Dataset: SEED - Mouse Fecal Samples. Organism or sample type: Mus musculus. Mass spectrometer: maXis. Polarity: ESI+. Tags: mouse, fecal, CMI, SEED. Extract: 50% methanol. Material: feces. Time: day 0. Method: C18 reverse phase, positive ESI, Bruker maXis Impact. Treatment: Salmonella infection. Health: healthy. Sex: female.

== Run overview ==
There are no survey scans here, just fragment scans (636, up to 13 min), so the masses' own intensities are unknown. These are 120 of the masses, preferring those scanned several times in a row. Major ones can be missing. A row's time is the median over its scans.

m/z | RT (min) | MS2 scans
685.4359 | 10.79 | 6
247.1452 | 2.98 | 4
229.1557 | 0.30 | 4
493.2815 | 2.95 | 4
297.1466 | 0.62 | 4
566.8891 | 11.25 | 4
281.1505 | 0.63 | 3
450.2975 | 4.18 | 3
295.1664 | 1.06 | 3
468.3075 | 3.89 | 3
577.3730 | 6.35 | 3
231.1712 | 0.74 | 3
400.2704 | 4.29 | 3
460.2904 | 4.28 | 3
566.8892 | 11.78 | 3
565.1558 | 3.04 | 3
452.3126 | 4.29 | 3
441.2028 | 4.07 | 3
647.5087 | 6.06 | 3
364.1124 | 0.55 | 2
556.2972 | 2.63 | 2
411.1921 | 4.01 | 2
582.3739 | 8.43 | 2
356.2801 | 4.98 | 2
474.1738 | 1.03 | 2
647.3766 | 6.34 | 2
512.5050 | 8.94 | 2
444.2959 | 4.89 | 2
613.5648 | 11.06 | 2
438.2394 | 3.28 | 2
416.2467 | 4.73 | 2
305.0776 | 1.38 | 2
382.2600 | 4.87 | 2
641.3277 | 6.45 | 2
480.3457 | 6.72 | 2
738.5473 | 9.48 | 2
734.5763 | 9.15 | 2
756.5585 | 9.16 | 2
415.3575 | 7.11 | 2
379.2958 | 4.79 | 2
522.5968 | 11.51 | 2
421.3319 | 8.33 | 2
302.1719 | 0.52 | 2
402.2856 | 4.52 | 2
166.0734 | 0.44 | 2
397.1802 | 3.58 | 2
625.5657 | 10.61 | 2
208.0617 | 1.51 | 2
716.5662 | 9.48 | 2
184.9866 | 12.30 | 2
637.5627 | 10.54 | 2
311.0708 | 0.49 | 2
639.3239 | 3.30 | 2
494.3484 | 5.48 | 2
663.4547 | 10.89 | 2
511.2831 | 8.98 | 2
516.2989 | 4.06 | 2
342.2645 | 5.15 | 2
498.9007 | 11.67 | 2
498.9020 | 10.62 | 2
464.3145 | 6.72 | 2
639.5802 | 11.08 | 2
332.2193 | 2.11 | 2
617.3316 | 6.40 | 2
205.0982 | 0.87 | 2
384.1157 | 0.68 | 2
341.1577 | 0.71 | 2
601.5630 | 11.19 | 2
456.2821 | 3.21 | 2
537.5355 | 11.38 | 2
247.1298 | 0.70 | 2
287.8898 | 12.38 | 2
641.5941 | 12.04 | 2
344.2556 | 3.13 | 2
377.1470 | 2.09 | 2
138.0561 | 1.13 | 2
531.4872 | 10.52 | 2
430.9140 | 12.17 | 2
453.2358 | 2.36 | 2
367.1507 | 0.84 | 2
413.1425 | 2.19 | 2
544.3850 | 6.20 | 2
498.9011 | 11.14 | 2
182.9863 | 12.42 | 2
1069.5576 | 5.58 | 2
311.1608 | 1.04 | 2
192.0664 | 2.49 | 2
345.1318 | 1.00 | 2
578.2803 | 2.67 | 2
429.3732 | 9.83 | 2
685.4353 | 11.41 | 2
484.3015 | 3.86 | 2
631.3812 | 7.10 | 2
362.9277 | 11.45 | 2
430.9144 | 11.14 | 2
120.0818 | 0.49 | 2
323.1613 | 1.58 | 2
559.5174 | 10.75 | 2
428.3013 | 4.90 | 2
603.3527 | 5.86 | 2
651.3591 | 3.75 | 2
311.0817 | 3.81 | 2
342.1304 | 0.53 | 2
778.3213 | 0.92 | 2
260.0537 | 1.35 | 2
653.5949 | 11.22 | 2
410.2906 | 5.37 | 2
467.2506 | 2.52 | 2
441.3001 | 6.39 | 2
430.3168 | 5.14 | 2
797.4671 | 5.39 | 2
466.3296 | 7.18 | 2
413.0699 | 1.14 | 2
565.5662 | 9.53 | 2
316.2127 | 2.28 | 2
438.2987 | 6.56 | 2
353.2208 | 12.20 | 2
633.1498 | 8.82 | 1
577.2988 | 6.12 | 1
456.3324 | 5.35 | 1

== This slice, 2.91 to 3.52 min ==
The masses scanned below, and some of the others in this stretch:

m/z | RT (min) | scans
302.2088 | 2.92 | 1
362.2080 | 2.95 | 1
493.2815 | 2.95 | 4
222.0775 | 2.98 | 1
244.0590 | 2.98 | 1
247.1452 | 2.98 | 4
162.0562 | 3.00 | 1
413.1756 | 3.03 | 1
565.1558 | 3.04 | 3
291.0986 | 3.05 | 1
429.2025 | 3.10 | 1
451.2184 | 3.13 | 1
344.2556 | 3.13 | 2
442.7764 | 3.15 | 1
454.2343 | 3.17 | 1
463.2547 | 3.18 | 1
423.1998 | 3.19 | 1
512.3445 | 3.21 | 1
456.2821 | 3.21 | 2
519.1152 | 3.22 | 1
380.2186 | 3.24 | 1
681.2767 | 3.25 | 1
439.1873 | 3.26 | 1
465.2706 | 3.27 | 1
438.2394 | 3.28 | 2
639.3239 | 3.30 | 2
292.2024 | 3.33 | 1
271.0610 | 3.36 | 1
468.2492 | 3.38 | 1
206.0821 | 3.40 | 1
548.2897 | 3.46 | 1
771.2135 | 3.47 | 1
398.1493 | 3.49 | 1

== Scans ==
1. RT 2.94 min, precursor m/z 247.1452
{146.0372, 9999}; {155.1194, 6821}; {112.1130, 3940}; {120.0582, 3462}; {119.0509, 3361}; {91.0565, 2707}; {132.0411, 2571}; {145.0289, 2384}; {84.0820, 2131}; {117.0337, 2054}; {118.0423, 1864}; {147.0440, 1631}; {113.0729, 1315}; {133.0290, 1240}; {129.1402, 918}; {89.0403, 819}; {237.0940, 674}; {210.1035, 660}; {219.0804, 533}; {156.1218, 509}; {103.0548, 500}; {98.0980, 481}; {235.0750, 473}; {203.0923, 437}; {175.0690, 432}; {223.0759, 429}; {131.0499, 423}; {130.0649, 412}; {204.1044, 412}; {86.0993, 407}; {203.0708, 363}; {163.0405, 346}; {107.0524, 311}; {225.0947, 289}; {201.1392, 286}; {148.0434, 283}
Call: Level 4: C14H19N2O2+.
Assigned peaks: m/z 84.0820 C5H10N+; m/z 89.0403 C7H5+; m/z 98.0980 C6H12N+; m/z 103.0548 C8H7+; m/z 112.1130 C7H14N+; m/z 113.0729 C5H9N2O+; m/z 117.0337 C8H5O+; m/z 119.0509 C8H7O+; m/z 130.0649 C9H8N+; m/z 131.0499 C9H7O+; m/z 133.0290 C8H5O2+; m/z 145.0289 C9H5O2+; m/z 147.0440 C9H7O2+; m/z 155.1194 C8H15N2O+ loss of C6H4O; m/z 204.1044 C12H14NO2+ loss of C2H5N

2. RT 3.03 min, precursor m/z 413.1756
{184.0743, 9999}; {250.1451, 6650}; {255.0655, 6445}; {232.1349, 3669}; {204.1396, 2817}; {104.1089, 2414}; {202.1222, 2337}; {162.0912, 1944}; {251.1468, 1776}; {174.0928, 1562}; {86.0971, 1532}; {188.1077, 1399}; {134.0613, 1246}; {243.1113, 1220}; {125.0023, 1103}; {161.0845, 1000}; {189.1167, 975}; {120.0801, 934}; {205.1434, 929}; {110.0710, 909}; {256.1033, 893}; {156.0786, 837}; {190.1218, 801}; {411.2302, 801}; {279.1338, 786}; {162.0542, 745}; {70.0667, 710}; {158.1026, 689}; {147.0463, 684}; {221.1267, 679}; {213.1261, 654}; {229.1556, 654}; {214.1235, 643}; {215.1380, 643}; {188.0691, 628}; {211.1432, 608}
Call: By mass alone: 104.1089 C5H14NO+, 86.0971 C5H12N+, 70.0667 C4H8N+. Often a marker: 104.1089 (choline); isomers are possible. Formula candidates: C19H29N2O6S+, score 0.14.

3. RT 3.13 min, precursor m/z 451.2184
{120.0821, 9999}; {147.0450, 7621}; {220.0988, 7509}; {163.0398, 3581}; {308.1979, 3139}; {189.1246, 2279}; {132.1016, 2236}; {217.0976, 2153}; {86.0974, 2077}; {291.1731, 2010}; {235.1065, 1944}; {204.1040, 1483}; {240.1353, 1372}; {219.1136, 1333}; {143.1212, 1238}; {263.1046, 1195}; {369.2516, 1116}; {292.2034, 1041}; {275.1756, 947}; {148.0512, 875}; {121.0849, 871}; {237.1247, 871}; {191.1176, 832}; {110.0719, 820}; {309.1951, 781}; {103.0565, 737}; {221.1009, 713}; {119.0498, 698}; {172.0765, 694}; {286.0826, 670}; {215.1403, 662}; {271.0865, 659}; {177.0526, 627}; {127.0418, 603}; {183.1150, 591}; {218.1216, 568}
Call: C21H31N4O7+; most likely C21H30N4O7 as [M+H]+. No structure assigned. Class: Polypeptides. This scan alone may not settle the call.
Candidates for C21H30N4O7 [M+H]+, with the chance of each: CC(C)CC(NC(=O)CNC(=O)C(CC(=O)O)NC(=O)C(N)Cc1ccccc1)C(=O)O (in silico) 0.12; CCC(C)C(NC(=O)CNC(=O)C(CC(=O)O)NC(=O)C(N)Cc1ccccc1)C(=O)O (in silico) 0.05; something else 0.83
Assigned peaks: m/z 86.0974 C5H12N+; m/z 110.0719 C5H8N3+; m/z 119.0498 C8H7O+; m/z 120.0821 C8H10N+; m/z 147.0450 C9H7O2+; m/z 163.0398 C9H7O3+; m/z 172.0765 C11H10NO+; m/z 177.0526 C5H9N2O5+; m/z 183.1150 C9H15N2O2+; m/z 189.1246 C8H17N2O3+; m/z 191.1176 C11H15N2O+; m/z 204.1040 C12H14NO2+; m/z 215.1403 C10H19N2O3+; m/z 217.0976 C12H13N2O2+; m/z 219.1136 C12H15N2O2+; m/z 220.0988 C12H14NO3+; m/z 237.1247 C12H17N2O3+; m/z 240.1353 C11H18N3O3+; m/z 263.1046 C13H15N2O4+; m/z 275.1756 C16H23N2O2+; m/z 291.1731 C16H23N2O3+; m/z 292.2034 C16H26N3O2+; m/z 308.1979 C16H26N3O3+

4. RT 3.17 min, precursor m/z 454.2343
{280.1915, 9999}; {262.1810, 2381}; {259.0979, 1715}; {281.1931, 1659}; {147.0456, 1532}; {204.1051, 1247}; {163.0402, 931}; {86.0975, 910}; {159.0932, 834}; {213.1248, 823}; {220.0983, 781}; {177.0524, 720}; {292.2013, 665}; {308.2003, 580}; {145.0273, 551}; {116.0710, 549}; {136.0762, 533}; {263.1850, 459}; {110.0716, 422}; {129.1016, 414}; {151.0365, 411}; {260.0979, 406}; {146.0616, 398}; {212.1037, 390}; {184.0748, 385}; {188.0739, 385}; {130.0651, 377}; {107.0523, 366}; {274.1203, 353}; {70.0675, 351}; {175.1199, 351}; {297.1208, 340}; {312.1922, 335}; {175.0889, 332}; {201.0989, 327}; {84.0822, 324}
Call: Best ion formula, uncertain: C25H32N3O5+.
Assigned peaks: m/z 86.0975 C5H12N+; m/z 110.0716 C5H8N3+; m/z 116.0710 C5H10NO2+; m/z 136.0762 C8H10NO+; m/z 147.0456 C9H7O2+; m/z 151.0365 C3H7N2O5+; m/z 159.0932 C10H11N2+; m/z 163.0402 C9H7O3+; m/z 177.0524 C5H9N2O5+; m/z 213.1248 C10H17N2O3+; m/z 220.0983 C12H14NO3+; m/z 259.0979 C15H15O4+; m/z 262.1810 C16H24NO2+; m/z 280.1915 C16H26NO3+

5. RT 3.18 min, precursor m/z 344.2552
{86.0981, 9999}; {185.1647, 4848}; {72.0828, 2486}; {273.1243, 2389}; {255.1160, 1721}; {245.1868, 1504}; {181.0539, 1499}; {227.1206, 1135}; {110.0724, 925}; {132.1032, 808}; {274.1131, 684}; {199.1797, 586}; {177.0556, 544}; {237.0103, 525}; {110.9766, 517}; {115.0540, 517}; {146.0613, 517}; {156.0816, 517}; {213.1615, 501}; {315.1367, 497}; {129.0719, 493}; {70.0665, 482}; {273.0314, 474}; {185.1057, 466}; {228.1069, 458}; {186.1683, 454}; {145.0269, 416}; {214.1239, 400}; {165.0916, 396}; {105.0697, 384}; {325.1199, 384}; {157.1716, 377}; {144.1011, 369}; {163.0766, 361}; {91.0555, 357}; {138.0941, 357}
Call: The ion is C17H34N3O4+.
Candidates for C17H33N3O4 [M+H]+, with the chance of each: Leu-Val-Ile, CCC(C)C(NC(=O)C(NC(=O)C(N)CC(C)C)C(C)C)C(=O)O 0.13; Val-Ile-Leu, CCC(C)C(NC(=O)C(N)C(C)C)C(=O)NC(CC(C)C)C(=O)O 0.07; Val-Ile-Ile, CCC(C)C(NC(=O)C(NC(=O)C(N)C(C)C)C(C)CC)C(=O)O 0.05; CCCC(N)C(=O)NC(C(=O)NC(C(=O)O)C(C)CC)C(C)CC (in silico) 0.04; something else 0.71
Assigned peaks: m/z 70.0665 C4H8N+; m/z 86.0981 C5H12N+; m/z 110.0724 C5H8N3+; m/z 115.0540 C9H7+; m/z 129.0719 C10H9+; m/z 132.1032 C6H14NO2+; m/z 146.0613 C9H8NO+; m/z 156.0816 C11H10N+; m/z 177.0556 C10H9O3+; m/z 185.1647 C10H21N2O+; m/z 213.1615 C11H21N2O2+; m/z 245.1868 C12H25N2O3+ loss of C5H9NO

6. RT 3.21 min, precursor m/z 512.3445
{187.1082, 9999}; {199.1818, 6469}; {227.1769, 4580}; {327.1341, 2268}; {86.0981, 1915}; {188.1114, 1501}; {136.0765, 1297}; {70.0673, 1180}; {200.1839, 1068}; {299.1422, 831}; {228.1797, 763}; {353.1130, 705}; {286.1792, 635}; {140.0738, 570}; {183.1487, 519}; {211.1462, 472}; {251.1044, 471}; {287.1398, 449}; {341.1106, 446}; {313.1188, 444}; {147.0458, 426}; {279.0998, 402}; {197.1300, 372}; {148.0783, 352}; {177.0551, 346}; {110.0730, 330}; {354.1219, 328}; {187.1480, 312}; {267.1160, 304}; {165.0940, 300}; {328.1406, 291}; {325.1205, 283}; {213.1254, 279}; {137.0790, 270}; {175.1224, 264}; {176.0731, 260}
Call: C25H46N5O6+; most likely C25H45N5O6 as [M+H]+. No structure assigned. Class: Polypeptides.
Assigned peaks: m/z 86.0981 C5H12N+; m/z 136.0765 C8H10NO+; m/z 147.0458 C9H7O2+; m/z 187.1082 C8H15N2O3+; m/z 199.1818 C11H23N2O+; m/z 211.1462 C11H19N2O2+; m/z 227.1769 C12H23N2O2+; m/z 251.1044 C12H15N2O4+; m/z 279.0998 C13H15N2O5+; m/z 286.1792 C13H24N3O4+; m/z 313.1188 C12H17N4O6+; m/z 327.1341 C13H19N4O6+

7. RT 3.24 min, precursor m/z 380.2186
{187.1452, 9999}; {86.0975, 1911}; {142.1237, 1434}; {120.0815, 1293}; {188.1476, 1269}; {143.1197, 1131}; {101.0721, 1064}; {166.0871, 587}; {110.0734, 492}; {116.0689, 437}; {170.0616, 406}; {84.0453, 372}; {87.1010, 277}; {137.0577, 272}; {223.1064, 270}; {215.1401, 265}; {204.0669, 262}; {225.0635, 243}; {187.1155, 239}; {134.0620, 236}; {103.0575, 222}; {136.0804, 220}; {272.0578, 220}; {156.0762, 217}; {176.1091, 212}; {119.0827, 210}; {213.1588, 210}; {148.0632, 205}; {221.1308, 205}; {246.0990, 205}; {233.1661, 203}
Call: C19H30N3O5+; most likely C19H29N3O5 as [M+H]+. No structure assigned. Class: Polypeptides.
Candidates for C19H29N3O5 [M+H]+, with the chance of each: Thr-Ile-Phe, CCC(C)C(NC(=O)C(N)C(C)O)C(=O)NC(Cc1ccccc1)C(=O)O 0.44; Thr-Leu-Phe, CC(C)CC(NC(=O)C(N)C(C)O)C(=O)NC(Cc1ccccc1)C(=O)O 0.07; something else 0.49
Assigned peaks: m/z 86.0975 C5H12N+; m/z 101.0721 C4H9N2O+; m/z 120.0815 C8H10N+; m/z 142.1237 C8H16NO+; m/z 143.1197 C7H15N2O+; m/z 166.0871 C9H12NO2+; m/z 170.0616 C11H8NO+; m/z 187.1452 C9H19N2O2+

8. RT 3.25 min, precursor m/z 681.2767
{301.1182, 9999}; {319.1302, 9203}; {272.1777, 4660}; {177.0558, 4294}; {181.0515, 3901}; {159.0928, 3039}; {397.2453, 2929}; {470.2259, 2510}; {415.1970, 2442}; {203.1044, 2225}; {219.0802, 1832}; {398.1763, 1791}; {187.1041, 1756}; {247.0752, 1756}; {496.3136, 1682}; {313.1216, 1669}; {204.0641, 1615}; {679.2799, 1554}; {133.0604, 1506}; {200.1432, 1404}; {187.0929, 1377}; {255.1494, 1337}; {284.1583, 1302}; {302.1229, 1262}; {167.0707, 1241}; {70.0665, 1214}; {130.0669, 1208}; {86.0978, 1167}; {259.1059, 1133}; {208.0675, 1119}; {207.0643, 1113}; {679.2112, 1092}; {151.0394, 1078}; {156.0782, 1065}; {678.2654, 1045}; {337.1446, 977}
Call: By mass alone: 130.0669 C9H8N+, 86.0978 C5H12N+, 70.0665 C4H8N+.

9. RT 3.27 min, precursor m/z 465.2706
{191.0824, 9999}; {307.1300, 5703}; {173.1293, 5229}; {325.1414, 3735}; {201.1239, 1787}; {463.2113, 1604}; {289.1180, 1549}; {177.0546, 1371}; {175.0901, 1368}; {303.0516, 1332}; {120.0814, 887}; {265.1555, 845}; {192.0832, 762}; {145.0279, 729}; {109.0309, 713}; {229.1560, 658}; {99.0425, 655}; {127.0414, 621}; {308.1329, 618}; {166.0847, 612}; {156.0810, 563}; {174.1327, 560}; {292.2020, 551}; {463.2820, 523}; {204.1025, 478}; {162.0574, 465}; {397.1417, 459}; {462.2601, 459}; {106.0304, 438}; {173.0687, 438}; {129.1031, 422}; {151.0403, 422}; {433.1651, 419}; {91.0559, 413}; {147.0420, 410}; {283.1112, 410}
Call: C23H37N4O6+; most likely C23H36N4O6 as [M+H]+. No structure assigned.
Assigned peaks: m/z 91.0559 C7H7+; m/z 106.0304 C6H4NO+; m/z 120.0814 C8H10N+; m/z 129.1031 C6H13N2O+; m/z 147.0420 C4H7N2O4+; m/z 151.0403 C8H7O3+; m/z 156.0810 C11H10N+; m/z 173.0687 C5H9N4O3+; m/z 173.1293 C8H17N2O2+; m/z 191.0824 C10H11N2O2+; m/z 201.1239 C9H17N2O3+; m/z 204.1025 C12H14NO2+; m/z 229.1560 C11H21N2O3+; m/z 265.1555 C14H21N2O3+; m/z 292.2020 C16H26N3O2+; m/z 307.1300 C15H19N2O5+; m/z 325.1414 C15H21N2O6+

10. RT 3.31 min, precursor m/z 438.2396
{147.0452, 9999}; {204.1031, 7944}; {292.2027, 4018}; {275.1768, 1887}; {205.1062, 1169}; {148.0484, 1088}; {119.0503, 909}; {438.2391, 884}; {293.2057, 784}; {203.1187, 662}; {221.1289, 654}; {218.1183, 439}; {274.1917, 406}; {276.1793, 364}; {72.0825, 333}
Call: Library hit: Dicoumaroyl Spermidine; C25H31N3O4; [M+H]+; O=C(C=Cc1ccc(O)cc1)NCCCCNCCCNC(=O)C=Cc1ccc(O)cc1. Belongs to Benzenoids > Benzene and substituted derivatives.
Assigned peaks: m/z 72.0825 C4H10N+; m/z 119.0503 C8H7O+ from *C=Cc1ccc(O)cc1; m/z 147.0452 C9H7O2+ coumaroyl acylium; m/z 203.1187 C12H15N2O+; m/z 204.1031 C12H14NO2+ from *CCCNC(=O)C=Cc1ccc(O)cc1; m/z 221.1289 C12H17N2O2+ from *NCCCNC(=O)C=Cc1ccc(O)cc1; m/z 274.1917 C16H24N3O+; m/z 275.1768 C16H23N2O2+; m/z 292.2027 C16H26N3O2+; m/z 438.2391 precursor

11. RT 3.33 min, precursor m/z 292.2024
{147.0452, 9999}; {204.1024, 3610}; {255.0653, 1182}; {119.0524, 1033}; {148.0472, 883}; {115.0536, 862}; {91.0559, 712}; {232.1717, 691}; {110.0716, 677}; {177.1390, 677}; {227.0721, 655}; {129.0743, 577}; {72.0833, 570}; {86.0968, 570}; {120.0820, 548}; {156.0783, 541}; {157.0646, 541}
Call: C16H26N3O2+; most likely C16H25N3O2 as [M+H]+. No structure assigned.
Candidates for C16H25N3O2 [M+H]+, with the chance of each: p-Coumaroyl spermidine, NCCCNCCCCNC(=O)C=Cc1ccc(O)cc1 0.18; NCCCCNCCCNC(=O)C=Cc1ccc(O)cc1 (in silico) 0.16; something else 0.66
Assigned peaks: m/z 86.0968 C5H12N+; m/z 91.0559 C7H7+; m/z 110.0716 C5H8N3+; m/z 120.0820 C8H10N+; m/z 147.0452 C9H7O2+; m/z 156.0783 C6H10N3O2+; m/z 177.1390 C11H17N2+; m/z 204.1024 C12H14NO2+ loss of C4H12N2; m/z 232.1717 C15H22NO+ loss of CH4N2O

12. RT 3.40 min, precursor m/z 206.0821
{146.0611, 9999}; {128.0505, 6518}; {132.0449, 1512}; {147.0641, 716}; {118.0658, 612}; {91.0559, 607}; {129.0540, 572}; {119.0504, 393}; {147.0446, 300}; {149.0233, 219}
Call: C11H12NO3+; most likely C11H11NO3 as [M+H]+. No structure assigned.
Assigned peaks: m/z 91.0559 C7H7+; m/z 118.0658 C8H8N+ loss of C3H4O3; m/z 128.0505 C9H6N+ loss of C2H6O3; m/z 132.0449 C8H6NO+ loss of C3H6O2; m/z 146.0611 C9H8NO+ loss of C2H4O2

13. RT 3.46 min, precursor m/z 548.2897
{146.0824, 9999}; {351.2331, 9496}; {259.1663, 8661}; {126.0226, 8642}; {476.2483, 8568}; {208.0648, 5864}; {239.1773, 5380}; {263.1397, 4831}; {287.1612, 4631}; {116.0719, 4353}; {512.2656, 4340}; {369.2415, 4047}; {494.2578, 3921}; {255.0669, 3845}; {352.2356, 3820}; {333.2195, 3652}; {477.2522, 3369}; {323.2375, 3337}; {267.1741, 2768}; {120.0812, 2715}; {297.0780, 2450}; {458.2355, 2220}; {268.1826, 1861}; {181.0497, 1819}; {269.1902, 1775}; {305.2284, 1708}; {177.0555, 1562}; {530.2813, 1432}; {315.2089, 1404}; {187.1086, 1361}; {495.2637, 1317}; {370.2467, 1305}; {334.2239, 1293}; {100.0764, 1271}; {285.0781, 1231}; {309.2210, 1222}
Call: C26H46NO9S+; most likely C26H45NO9S as [M+H]+. No structure assigned. Class: Steroids and steroid derivatives.
Assigned peaks: m/z 100.0764 C5H10NO+; m/z 116.0719 C5H10NO2+; m/z 120.0812 C8H10N+; m/z 126.0226 C2H8NO3S+; m/z 146.0824 C6H12NO3+; m/z 177.0555 C10H9O3+; m/z 181.0497 C9H9O4+; m/z 208.0648 C7H14NO4S+; m/z 255.0669 C15H11O4+; m/z 267.1741 C19H23O+; m/z 269.1902 C19H25O+; m/z 285.0781 C16H13O5+; m/z 297.0780 C17H13O5+; m/z 305.2284 C23H29+; m/z 323.2375 C23H31O+; m/z 351.2331 C24H31O2+; m/z 476.2483 C26H38NO5S+; m/z 530.2813 C26H44NO8S+ loss of H2O

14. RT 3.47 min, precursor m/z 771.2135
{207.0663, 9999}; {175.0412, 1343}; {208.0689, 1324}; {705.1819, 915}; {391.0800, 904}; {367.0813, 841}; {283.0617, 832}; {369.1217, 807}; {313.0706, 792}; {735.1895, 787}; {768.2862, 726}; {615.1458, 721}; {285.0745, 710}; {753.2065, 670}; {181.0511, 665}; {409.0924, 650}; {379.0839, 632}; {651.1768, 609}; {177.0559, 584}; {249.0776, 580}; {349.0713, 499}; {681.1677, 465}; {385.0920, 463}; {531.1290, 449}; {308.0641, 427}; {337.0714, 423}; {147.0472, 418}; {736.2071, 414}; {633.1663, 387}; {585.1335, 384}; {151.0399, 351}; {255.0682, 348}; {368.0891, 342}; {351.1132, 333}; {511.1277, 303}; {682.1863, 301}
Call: The ion is C37H39O18+. This scan alone may not settle the call.
Assigned peaks: m/z 175.0412 C10H7O3+; m/z 177.0559 C10H9O3+; m/z 181.0511 C9H9O4+; m/z 207.0663 C11H11O4+; m/z 249.0776 C13H13O5+; m/z 283.0617 C16H11O5+; m/z 313.0706 C17H13O6+; m/z 337.0714 C19H13O6+; m/z 349.0713 C20H13O6+; m/z 367.0813 C20H15O7+; m/z 369.1217 C17H21O9+; m/z 379.0839 C21H15O7+; m/z 385.0920 C20H17O8+; m/z 409.0924 C22H17O8+; m/z 531.1290 C29H23O10+; m/z 651.1768 C33H31O14+; m/z 705.1819 C36H33O15+; m/z 753.2065 C37H37O17+ loss of H2O

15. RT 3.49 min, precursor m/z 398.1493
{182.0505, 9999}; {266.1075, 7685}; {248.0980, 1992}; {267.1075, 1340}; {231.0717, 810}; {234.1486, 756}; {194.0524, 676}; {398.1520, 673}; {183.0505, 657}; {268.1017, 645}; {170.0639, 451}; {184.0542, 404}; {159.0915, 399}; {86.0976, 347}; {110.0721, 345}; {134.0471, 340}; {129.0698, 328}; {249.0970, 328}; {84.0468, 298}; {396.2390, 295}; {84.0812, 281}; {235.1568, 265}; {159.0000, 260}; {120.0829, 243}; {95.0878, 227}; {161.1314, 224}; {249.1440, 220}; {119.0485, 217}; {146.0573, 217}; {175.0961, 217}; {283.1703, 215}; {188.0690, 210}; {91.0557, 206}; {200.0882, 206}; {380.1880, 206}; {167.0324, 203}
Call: [M+H]+ of C16H23N5O5S; best candidate, uncertain: 2-Methylthioribosyl-trans-zeatin, CSc1nc(NCC=C(C)CO)c2ncn(C3OC(CO)C(O)C3O)c2n1.
Candidates for C16H23N5O5S [M+H]+, with the chance of each: 2-Methylthioribosyl-trans-zeatin, CSc1nc(NCC=C(C)CO)c2ncn(C3OC(CO)C(O)C3O)c2n1 0.66; something else 0.34
Assigned peaks: m/z 170.0639 C8H12NOS+; m/z 268.1017 C13H18NO3S+; m/z 398.1520 precursor

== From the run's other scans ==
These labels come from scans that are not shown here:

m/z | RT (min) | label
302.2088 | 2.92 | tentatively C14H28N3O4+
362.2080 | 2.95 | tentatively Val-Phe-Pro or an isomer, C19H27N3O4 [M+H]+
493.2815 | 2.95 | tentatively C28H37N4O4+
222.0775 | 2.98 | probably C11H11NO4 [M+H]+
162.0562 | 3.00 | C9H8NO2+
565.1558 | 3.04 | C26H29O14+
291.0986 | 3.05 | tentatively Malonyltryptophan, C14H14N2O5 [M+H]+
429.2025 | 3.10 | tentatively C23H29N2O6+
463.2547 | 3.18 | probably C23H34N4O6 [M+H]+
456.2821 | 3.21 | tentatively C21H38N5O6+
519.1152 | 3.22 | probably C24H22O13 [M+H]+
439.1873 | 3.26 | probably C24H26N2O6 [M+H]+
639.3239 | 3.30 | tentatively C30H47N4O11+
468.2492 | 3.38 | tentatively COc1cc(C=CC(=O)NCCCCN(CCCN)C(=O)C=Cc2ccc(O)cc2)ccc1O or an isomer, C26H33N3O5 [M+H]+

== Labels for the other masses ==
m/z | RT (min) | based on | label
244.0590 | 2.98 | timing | probably [M+Na]+ of the molecule that gives 222.0775 (C11H11NO4)
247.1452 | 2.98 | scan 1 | C14H19N2O2+
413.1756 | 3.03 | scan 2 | unassigned
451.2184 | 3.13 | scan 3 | probably C21H30N4O7 [M+H]+
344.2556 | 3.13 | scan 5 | C17H34N3O4+
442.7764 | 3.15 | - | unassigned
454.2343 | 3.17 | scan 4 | tentatively C25H32N3O5+
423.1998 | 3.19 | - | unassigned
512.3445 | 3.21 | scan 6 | probably C25H45N5O6 [M+H]+
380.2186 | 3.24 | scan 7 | probably C19H29N3O5 [M+H]+
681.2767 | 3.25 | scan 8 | unassigned
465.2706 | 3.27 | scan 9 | probably C23H36N4O6 [M+H]+
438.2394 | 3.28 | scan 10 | putatively Dicoumaroyl Spermidine, C25H31N3O4 [M+H]+
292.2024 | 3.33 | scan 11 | probably C16H25N3O2 [M+H]+
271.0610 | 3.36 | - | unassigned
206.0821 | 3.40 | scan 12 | probably C11H11NO3 [M+H]+
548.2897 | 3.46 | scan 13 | probably C26H45NO9S [M+H]+
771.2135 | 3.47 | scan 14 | probably C37H39O18+
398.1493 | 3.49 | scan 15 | tentatively 2-Methylthioribosyl-trans-zeatin, C16H23N5O5S [M+H]+

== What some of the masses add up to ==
- At 2.98 min, 2 masses probably come from one molecule, C11H11NO4: 222.0775 [M+H]+ and 244.0590 [M+Na]+.